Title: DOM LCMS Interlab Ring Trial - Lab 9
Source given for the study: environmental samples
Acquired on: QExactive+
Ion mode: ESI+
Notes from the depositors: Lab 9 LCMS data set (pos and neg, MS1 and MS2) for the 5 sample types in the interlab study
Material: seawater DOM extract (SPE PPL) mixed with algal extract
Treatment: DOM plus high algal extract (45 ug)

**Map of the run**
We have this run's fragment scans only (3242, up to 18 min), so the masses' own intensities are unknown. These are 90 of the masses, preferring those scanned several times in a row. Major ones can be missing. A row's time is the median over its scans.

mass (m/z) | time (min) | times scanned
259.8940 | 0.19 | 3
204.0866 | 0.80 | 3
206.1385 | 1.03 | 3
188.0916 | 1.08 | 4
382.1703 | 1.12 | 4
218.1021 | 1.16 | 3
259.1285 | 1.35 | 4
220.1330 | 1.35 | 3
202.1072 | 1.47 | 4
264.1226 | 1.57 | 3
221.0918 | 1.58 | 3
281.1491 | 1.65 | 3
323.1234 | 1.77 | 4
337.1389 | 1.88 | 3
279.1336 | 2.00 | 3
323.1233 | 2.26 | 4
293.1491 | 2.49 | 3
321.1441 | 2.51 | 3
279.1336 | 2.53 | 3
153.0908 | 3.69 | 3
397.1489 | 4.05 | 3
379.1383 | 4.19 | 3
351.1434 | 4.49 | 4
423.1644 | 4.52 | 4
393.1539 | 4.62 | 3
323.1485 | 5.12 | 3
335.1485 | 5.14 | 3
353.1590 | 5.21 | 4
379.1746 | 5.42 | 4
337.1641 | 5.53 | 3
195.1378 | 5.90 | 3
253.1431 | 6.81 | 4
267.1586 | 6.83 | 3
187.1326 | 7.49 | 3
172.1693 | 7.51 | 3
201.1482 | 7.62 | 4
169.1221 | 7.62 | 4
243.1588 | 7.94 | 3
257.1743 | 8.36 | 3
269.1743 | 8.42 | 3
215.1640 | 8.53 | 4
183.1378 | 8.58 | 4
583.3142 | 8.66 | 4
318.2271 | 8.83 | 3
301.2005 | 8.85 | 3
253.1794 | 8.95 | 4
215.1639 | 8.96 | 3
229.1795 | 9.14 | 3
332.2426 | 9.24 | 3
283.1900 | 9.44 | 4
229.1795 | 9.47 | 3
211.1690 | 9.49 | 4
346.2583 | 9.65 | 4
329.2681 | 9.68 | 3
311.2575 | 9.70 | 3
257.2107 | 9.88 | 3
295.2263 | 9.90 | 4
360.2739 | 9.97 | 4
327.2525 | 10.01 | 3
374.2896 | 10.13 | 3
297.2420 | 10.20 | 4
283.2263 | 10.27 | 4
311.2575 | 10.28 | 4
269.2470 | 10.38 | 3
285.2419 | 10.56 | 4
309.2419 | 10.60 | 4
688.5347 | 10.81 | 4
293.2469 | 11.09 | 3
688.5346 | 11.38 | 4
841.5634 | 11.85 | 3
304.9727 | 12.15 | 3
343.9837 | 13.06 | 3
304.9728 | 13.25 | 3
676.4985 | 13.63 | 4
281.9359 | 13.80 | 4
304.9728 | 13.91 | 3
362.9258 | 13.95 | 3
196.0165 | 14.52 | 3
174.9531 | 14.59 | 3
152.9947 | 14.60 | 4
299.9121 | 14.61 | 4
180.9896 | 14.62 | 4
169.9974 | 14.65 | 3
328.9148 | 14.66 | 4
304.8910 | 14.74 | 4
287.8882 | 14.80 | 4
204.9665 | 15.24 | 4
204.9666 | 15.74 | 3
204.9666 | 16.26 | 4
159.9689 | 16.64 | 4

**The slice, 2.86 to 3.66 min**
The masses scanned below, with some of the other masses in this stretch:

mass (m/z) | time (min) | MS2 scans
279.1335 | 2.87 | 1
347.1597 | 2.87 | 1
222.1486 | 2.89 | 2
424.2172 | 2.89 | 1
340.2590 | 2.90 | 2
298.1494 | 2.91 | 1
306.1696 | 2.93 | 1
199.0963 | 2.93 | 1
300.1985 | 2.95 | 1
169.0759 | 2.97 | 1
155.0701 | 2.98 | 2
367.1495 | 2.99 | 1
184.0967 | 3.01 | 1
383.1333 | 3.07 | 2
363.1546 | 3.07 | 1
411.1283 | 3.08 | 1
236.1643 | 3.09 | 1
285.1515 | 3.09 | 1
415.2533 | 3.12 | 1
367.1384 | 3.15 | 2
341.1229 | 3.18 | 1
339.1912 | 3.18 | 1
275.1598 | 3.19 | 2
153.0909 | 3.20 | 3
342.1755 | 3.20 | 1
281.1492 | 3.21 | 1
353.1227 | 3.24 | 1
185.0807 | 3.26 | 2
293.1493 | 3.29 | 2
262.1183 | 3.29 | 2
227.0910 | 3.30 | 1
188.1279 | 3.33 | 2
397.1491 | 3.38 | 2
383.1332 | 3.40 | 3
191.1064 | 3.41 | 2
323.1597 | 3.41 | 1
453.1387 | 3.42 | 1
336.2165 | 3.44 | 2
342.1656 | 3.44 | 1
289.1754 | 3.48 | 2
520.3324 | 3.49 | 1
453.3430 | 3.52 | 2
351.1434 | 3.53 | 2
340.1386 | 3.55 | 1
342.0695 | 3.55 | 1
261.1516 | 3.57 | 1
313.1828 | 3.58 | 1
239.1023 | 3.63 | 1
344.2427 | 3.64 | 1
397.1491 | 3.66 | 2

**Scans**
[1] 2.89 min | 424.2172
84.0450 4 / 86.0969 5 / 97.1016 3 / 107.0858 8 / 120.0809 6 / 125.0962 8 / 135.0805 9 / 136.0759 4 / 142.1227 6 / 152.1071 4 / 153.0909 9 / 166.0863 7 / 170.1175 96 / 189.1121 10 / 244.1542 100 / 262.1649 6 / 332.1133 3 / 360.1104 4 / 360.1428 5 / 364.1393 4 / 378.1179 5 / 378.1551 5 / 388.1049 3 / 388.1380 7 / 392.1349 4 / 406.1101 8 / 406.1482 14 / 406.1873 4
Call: C18H34NO10+; most likely C18H33NO10 as [M+H]+. No structure assigned. Class: Fatty Acyls. A better scan would help confirm this.
Peak assignments: 262.1649 C12H24NO5+; 244.1542 C12H22NO4+; 189.1121 C9H17O4+; 170.1175 C9H16NO2+; 166.0863 C9H12NO2+; 153.0909 C9H13O2+; 152.1071 C9H14NO+; 142.1227 C8H16NO+; 135.0805 C9H11O+; 125.0962 C8H13O+; 120.0809 C8H10N+; 107.0858 C8H11+; 86.0969 C5H12N+; 84.0450 C4H6NO+

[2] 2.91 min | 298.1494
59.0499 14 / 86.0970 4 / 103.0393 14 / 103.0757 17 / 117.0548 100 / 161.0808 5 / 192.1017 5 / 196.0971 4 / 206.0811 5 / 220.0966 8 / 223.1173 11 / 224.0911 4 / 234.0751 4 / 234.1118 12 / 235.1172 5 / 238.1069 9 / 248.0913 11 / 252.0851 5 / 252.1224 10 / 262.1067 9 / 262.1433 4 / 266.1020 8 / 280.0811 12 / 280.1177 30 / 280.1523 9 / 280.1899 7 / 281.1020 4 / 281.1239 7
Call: Tentative composition C11H24NO8+. This spectrum alone may not be enough to confirm it.
Peak assignments: 223.1173 C9H19O6+ (loss of C2H5NO2); 161.0808 C7H13O4+; 117.0548 C5H9O3+; 103.0757 C5H11O2+; 103.0393 C4H7O3+; 59.0499 C3H7O+

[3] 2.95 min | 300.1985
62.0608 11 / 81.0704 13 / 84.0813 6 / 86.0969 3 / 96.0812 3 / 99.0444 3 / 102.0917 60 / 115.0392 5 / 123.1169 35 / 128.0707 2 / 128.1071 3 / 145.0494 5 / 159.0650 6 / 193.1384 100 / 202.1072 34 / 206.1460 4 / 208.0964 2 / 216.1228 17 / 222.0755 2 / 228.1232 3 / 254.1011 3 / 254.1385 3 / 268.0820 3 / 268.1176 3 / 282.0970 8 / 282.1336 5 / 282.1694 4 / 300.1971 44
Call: Low-mass fragments fit 123.1169 C9H15+, 102.0917 C5H12NO+, 84.0813 C5H10N+, 81.0704 C6H9+. No confident formula. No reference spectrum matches.

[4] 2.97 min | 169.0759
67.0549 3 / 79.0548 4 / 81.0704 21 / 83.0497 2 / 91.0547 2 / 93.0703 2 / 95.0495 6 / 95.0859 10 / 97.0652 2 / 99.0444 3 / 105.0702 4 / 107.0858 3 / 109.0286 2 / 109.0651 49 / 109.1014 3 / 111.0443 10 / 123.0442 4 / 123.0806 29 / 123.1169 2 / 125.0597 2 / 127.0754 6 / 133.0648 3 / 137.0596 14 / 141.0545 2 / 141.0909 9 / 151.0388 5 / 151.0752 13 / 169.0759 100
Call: Low-mass fragments fit 105.0702 C8H9+, 79.0548 C6H7+. No confident formula. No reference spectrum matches.

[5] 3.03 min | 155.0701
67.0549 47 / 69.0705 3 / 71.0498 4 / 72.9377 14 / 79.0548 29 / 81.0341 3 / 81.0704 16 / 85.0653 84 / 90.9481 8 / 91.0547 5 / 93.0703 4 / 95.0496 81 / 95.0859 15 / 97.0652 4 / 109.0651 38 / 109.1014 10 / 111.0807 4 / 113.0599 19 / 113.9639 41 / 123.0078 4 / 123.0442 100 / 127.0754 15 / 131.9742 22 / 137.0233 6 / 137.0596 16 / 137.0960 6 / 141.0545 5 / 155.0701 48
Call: Ion formula C8H11O3+; adduct and structure open. A better scan would help confirm this.
Peak assignments: 155.0701 C8H11O3+ (precursor); 141.0545 C7H9O3+ (loss of CH2); 137.0596 C8H9O2+ (loss of H2O); 127.0754 C7H11O2+ (loss of CO); 123.0442 C7H7O2+ (loss of CH4O); 113.0599 C6H9O2+ (loss of C2H2O); 111.0807 C7H11O+ (loss of CO2); 109.0651 C7H9O+ (loss of CH2O2); 95.0496 C6H7O+ (loss of C2H4O2); 91.0547 C7H7+ (loss of CH2O2 + H2O); 85.0653 C5H9O+ (loss of C3H2O2); 81.0704 C6H9+ (loss of C2H2O3); 79.0548 C6H7+ (loss of C2H4O3); 71.0498 C4H7O+ (loss of C4H4O2); 67.0549 C5H7+ (loss of C3H4O3)

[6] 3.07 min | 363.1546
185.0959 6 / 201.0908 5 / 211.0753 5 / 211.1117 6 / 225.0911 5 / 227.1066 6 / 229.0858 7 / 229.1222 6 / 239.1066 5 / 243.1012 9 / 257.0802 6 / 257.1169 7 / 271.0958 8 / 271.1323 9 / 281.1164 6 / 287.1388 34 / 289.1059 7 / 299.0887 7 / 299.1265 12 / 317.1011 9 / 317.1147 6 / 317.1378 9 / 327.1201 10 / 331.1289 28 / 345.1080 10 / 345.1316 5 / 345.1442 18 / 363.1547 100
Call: Tentative composition C18H23N2O6+. This spectrum alone may not be enough to confirm it.
Peak assignments: 363.1547 C18H23N2O6+ (precursor); 331.1289 C17H19N2O5+ (loss of CH4O); 317.1147 C16H17N2O5+ (loss of C2H6O); 287.1388 C16H19N2O3+ (loss of C2H4O3); 257.1169 C16H17O3+; 243.1012 C15H15O3+; 239.1066 C16H15O2+; 229.1222 C15H17O2+; 229.0858 C14H13O3+; 227.1066 C15H15O2+; 225.0911 C15H13O2+; 211.1117 C15H15O+; 211.0753 C14H11O2+; 201.0908 C13H13O2+; 185.0959 C13H13O+

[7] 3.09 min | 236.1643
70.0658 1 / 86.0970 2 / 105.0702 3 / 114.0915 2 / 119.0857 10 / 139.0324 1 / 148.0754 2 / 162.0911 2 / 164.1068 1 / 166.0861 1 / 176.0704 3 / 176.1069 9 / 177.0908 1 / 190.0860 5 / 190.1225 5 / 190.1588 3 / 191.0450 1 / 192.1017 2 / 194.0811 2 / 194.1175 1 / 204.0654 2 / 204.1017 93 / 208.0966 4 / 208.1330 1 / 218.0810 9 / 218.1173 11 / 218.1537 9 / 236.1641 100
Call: Tentative composition C14H22NO2+.

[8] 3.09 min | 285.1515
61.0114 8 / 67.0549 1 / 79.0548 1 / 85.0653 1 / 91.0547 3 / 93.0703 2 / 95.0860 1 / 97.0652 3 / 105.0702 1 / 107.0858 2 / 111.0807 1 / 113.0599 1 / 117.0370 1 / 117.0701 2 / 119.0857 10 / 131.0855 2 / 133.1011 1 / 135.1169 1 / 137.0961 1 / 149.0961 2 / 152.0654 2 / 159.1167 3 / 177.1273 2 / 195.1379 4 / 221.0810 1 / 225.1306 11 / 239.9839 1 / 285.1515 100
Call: Tentative composition C15H25O3S+.
Peak assignments: 285.1515 C15H25O3S+ (precursor); 225.1306 C13H21OS+ (loss of C2H4O2); 195.1379 C12H19O2+ (loss of C3H6OS); 177.1273 C12H17O+; 159.1167 C12H15+; 152.0654 C9H12S+•; 149.0961 C10H13O+; 137.0961 C9H13O+; 135.1169 C10H15+; 133.1011 C10H13+; 131.0855 C10H11+; 119.0857 C9H11+; 117.0701 C9H9+; 117.0370 C5H9OS+; 113.0599 C6H9O2+; 111.0807 C7H11O+; 107.0858 C8H11+; 105.0702 C8H9+; 97.0652 C6H9O+; 95.0860 C7H11+; 93.0703 C7H9+; 91.0547 C7H7+; 85.0653 C5H9O+; 79.0548 C6H7+; 67.0549 C5H7+; 61.0114 C2H5S+

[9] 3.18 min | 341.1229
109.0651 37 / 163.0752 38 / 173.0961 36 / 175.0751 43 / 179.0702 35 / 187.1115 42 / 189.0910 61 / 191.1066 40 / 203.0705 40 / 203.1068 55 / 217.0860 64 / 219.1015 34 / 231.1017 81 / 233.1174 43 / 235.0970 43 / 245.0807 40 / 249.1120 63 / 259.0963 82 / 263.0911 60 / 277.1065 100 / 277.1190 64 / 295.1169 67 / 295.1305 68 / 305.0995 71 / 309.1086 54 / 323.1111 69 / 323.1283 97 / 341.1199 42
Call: C16H21O8+; most likely C16H20O8 as [M+H]+. No structure assigned.
Peak assignments: 341.1199 C16H21O8+ (precursor); 263.0911 C14H15O5+ (loss of C2H6O3); 259.0963 C15H15O4+; 249.1120 C14H17O4+ (loss of C2H4O4); 245.0807 C14H13O4+; 235.0970 C13H15O4+; 233.1174 C14H17O3+; 231.1017 C14H15O3+; 219.1015 C13H15O3+; 217.0860 C13H13O3+; 203.1068 C13H15O2+; 203.0705 C12H11O3+; 191.1066 C12H15O2+; 189.0910 C12H13O2+; 187.1115 C13H15O+; 179.0702 C10H11O3+; 175.0751 C11H11O2+; 173.0961 C12H13O+; 163.0752 C10H11O2+; 109.0651 C7H9O+

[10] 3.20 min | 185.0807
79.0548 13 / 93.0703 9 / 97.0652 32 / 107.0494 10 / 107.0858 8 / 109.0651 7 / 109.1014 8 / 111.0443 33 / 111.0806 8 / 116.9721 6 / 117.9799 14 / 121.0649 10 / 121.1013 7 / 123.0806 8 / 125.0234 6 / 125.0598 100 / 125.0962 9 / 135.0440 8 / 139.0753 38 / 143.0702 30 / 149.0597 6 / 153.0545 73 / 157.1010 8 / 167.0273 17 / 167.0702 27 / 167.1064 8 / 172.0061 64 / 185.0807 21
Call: C9H13O4+; most likely C9H12O4 as [M+H]+. No structure assigned.
Peak assignments: 185.0807 C9H13O4+ (precursor); 167.0702 C9H11O3+ (loss of H2O); 153.0545 C8H9O3+ (loss of CH4O); 149.0597 C9H9O2+ (loss of 2 H2O); 143.0702 C7H11O3+ (loss of C2H2O); 139.0753 C8H11O2+ (loss of CH2O2); 135.0440 C8H7O2+; 125.0598 C7H9O2+ (loss of C2H4O2); 125.0234 C6H5O3+ (loss of C3H8O); 123.0806 C8H11O+ (loss of CH2O3); 121.0649 C8H9O+ (loss of CH2O2 + H2O); 111.0806 C7H11O+ (loss of C2H2O3); 111.0443 C6H7O2+ (loss of C3H6O2); 109.0651 C7H9O+ (loss of C2H4O3); 107.0858 C8H11+ (loss of CH2O4); 107.0494 C7H7O+ (loss of C2H6O3); 97.0652 C6H9O+ (loss of C3H4O3); 93.0703 C7H9+ (loss of C2H4O4); 79.0548 C6H7+

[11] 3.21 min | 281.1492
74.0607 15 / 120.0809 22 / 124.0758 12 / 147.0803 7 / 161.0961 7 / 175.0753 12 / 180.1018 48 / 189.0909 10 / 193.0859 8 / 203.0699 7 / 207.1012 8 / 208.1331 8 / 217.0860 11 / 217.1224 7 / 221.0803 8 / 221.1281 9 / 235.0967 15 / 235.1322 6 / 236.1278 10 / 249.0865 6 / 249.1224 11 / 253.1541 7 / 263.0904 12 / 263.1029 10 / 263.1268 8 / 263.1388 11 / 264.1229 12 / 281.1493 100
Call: C14H21N2O4+; most likely C14H20N2O4 as [M+H]+. No structure assigned.
Peak assignments: 281.1493 C14H21N2O4+ (precursor); 264.1229 C14H18NO4+ (loss of NH3); 263.1388 C14H19N2O3+ (loss of H2O); 236.1278 C13H18NO3+ (loss of CH3NO); 235.0967 C13H15O4+ (loss of CH6N2); 221.1281 C12H17N2O2+ (loss of C2H4O2); 221.0803 C12H13O4+ (loss of C2H8N2); 217.0860 C13H13O3+; 208.1331 C12H18NO2+ (loss of C2H3NO2); 207.1012 C12H15O3+ (loss of C2H6N2O); 203.0699 C12H11O3+; 193.0859 C11H13O3+ (loss of C3H8N2O); 189.0909 C12H13O2+ (loss of C2H8N2O2); 180.1018 C10H14NO2+; 175.0753 C11H11O2+; 161.0961 C11H13O+; 147.0803 C10H11O+; 124.0758 C7H10NO+; 120.0809 C8H10N+; 74.0607 C3H8NO+

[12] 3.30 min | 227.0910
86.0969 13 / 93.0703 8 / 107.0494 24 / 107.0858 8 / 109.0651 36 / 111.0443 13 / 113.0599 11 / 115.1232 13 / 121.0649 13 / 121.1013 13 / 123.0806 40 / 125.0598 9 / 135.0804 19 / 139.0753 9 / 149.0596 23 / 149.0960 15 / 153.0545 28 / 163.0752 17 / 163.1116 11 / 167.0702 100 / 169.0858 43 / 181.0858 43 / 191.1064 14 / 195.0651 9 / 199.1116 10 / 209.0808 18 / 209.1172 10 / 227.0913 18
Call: Precursor loses H2O to 209.0808, CH2O2 to 181.0858, C2H4O2 to 167.0702, CH2O2 + H2O to 163.0752. Low-mass fragments fit 153.0545 C8H9O3+, 149.0960 C10H13O+, 135.0804 C9H11O+, 125.0598 C7H9O2+, 123.0806 C8H11O+, 121.1013 C9H13+, 121.0649 C8H9O+, 113.0599 C6H9O2+, 111.0443 C6H7O2+, 109.0651 C7H9O+, 107.0858 C8H11+, 107.0494 C7H7O+, 93.0703 C7H9+. No confident formula. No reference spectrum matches.

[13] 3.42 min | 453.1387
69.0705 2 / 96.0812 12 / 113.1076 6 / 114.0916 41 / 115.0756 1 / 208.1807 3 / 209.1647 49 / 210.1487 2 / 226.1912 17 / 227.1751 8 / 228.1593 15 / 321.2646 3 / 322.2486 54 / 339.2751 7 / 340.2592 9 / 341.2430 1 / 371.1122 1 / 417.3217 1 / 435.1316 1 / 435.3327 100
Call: Low-mass fragments fit 114.0916 C6H12NO+, 113.1076 C6H13N2+, 96.0812 C6H10N+. No confident formula. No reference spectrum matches.

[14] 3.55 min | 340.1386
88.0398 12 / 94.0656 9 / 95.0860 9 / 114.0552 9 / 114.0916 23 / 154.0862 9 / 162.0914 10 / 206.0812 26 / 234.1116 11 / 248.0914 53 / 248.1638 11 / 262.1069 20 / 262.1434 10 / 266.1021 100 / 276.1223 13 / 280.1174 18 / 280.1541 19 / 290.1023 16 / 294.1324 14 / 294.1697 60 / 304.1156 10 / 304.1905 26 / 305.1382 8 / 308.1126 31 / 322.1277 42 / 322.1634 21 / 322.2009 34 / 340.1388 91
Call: Ion formula C16H22NO7+; adduct and structure open.

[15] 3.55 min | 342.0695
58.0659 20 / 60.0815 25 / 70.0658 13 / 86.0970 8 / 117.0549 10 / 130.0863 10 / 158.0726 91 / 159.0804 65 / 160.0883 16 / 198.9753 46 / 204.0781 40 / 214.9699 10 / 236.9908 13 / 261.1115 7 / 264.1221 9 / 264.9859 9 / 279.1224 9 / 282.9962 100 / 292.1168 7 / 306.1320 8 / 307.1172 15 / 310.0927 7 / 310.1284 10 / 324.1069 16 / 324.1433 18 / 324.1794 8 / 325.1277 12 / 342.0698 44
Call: Tentative composition C15H21BrNO3+.
Peak assignments: 342.0698 C15H21BrNO3+ (precursor); 282.9962 C12H12BrO3+ (loss of C3H9N); 264.9859 C12H10BrO2+; 236.9908 C11H10BrO+; 214.9699 C8H8BrO2+; 204.0781 C12H12O3+•; 198.9753 C8H8BrO+; 160.0883 C11H12O+•; 159.0804 C11H11O+; 158.0726 C11H10O+•; 130.0863 C6H12NO2+; 117.0549 C5H9O3+; 86.0970 C5H12N+; 70.0658 C4H8N+; 60.0815 C3H10N+; 58.0659 C3H8N+

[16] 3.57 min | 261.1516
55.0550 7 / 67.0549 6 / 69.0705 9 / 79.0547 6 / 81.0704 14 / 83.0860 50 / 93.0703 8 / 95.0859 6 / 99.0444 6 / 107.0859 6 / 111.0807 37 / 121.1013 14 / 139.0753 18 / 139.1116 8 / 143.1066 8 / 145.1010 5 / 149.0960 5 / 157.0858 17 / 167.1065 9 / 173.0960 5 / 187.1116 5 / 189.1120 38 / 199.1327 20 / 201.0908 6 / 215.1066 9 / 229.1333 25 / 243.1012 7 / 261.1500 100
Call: Low-mass fragments fit 157.0858 C8H13O3+, 143.1066 C8H15O2+, 111.0807 C7H11O+, 99.0444 C5H7O2+, 95.0859 C7H11+, 83.0860 C6H11+, 81.0704 C6H9+. No confident formula. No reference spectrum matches.

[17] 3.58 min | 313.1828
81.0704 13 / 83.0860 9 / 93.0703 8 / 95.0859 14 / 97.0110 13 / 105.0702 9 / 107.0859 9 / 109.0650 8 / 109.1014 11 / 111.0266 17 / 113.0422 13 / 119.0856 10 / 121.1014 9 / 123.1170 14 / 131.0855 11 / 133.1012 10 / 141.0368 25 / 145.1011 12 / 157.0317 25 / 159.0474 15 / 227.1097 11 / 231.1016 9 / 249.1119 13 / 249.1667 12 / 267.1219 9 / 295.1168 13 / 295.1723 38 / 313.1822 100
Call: Precursor loses H2O to 295.1723, CH2O2 + H2O to 249.1667. Candidate ion formulas, none certain: C17H29O3S+ 0.90. If C17H29O3S+: assigned product ions: 249.1667 C16H25S+, 227.1097 C12H19O2S+, 159.0474 C7H11O2S+, 157.0317 C7H9O2S+, 145.1011 C11H13+, 141.0368 C7H9OS+, 133.1012 C10H13+, 131.0855 C10H11+, 123.1170 C9H15+, 121.1014 C9H13+, 119.0856 C9H11+, 113.0422 C6H9S+, 111.0266 C6H7S+, 109.1014 C8H13+, 109.0650 C7H9O+, 107.0859 C8H11+, 105.0702 C8H9+, 97.0110 C5H5S+, 95.0859 C7H11+, 93.0703 C7H9+, 83.0860 C6H11+, 81.0704 C6H9+. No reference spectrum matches.

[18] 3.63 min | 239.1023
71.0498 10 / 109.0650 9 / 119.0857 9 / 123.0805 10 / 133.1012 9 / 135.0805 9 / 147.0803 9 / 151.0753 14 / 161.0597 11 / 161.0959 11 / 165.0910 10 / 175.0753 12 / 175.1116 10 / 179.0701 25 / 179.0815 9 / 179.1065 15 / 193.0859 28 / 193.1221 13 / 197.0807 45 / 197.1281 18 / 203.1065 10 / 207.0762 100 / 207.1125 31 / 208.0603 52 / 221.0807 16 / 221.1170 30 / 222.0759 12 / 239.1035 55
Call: C11H15N2O4+; most likely C11H14N2O4 as [M+H]+. No structure assigned.
Peak assignments: 239.1035 C11H15N2O4+ (precursor); 222.0759 C11H12NO4+ (loss of NH3); 208.0603 C10H10NO4+ (loss of CH5N); 207.0762 C10H11N2O3+ (loss of CH4O); 197.0807 C10H13O4+ (loss of CH2N2); 179.0815 C9H11N2O2+ (loss of C2H4O2); 179.0701 C10H11O3+ (loss of CH4N2O); 165.0910 C10H13O2+ (loss of CH2N2O2); 161.0597 C10H9O2+ (loss of CH6N2O2); 151.0753 C9H11O2+ (loss of C2H4N2O2); 147.0803 C10H11O+ (loss of CH4N2O3); 135.0805 C9H11O+; 133.1012 C10H13+; 123.0805 C8H11O+; 119.0857 C9H11+; 109.0650 C7H9O+; 71.0498 C4H7O+

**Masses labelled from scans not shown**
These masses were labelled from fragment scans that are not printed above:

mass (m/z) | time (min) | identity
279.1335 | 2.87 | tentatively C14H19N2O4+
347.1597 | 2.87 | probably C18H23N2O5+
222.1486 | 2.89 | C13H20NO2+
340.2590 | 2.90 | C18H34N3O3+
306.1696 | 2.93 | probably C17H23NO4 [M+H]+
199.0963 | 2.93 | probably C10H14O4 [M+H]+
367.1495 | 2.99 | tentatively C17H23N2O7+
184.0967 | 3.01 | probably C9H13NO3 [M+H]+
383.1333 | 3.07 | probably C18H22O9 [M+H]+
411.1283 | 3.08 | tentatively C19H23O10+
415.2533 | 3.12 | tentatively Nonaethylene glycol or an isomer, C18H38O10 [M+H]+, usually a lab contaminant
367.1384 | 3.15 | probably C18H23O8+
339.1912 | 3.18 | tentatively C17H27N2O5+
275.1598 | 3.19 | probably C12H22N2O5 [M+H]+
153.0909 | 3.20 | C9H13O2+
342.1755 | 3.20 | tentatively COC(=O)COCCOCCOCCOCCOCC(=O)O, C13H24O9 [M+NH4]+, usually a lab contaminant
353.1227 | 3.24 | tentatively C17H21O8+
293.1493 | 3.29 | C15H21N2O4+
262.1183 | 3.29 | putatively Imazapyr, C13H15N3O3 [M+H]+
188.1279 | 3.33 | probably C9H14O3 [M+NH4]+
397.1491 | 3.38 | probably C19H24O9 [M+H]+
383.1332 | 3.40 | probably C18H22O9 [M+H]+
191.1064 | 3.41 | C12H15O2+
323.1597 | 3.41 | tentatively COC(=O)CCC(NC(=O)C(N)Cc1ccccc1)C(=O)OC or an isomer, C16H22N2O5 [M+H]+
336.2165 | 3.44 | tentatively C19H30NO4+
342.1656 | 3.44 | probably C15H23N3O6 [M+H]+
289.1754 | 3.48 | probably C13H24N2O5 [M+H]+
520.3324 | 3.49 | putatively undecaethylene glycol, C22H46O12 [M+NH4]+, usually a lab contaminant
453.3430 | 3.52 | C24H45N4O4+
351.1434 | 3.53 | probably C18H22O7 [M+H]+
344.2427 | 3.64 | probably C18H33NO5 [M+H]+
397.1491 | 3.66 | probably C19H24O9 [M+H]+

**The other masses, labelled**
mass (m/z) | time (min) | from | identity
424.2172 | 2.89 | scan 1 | probably C18H33NO10 [M+H]+
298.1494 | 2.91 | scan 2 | tentatively C11H24NO8+
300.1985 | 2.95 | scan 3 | no label
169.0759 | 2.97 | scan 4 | no label
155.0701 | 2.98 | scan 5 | probably C8H11O3+
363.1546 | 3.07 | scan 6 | tentatively C18H23N2O6+
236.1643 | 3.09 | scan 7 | tentatively C14H22NO2+
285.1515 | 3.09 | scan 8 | tentatively C15H25O3S+
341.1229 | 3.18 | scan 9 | probably C16H20O8 [M+H]+
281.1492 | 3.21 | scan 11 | probably C14H20N2O4 [M+H]+
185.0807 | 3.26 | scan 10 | probably C9H12O4 [M+H]+
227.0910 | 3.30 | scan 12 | no label
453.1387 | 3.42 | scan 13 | no label
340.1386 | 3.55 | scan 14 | probably C16H22NO7+
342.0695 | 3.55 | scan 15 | tentatively C15H21BrNO3+
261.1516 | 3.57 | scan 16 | no label
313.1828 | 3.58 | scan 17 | no label
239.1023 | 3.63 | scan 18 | probably C11H14N2O4 [M+H]+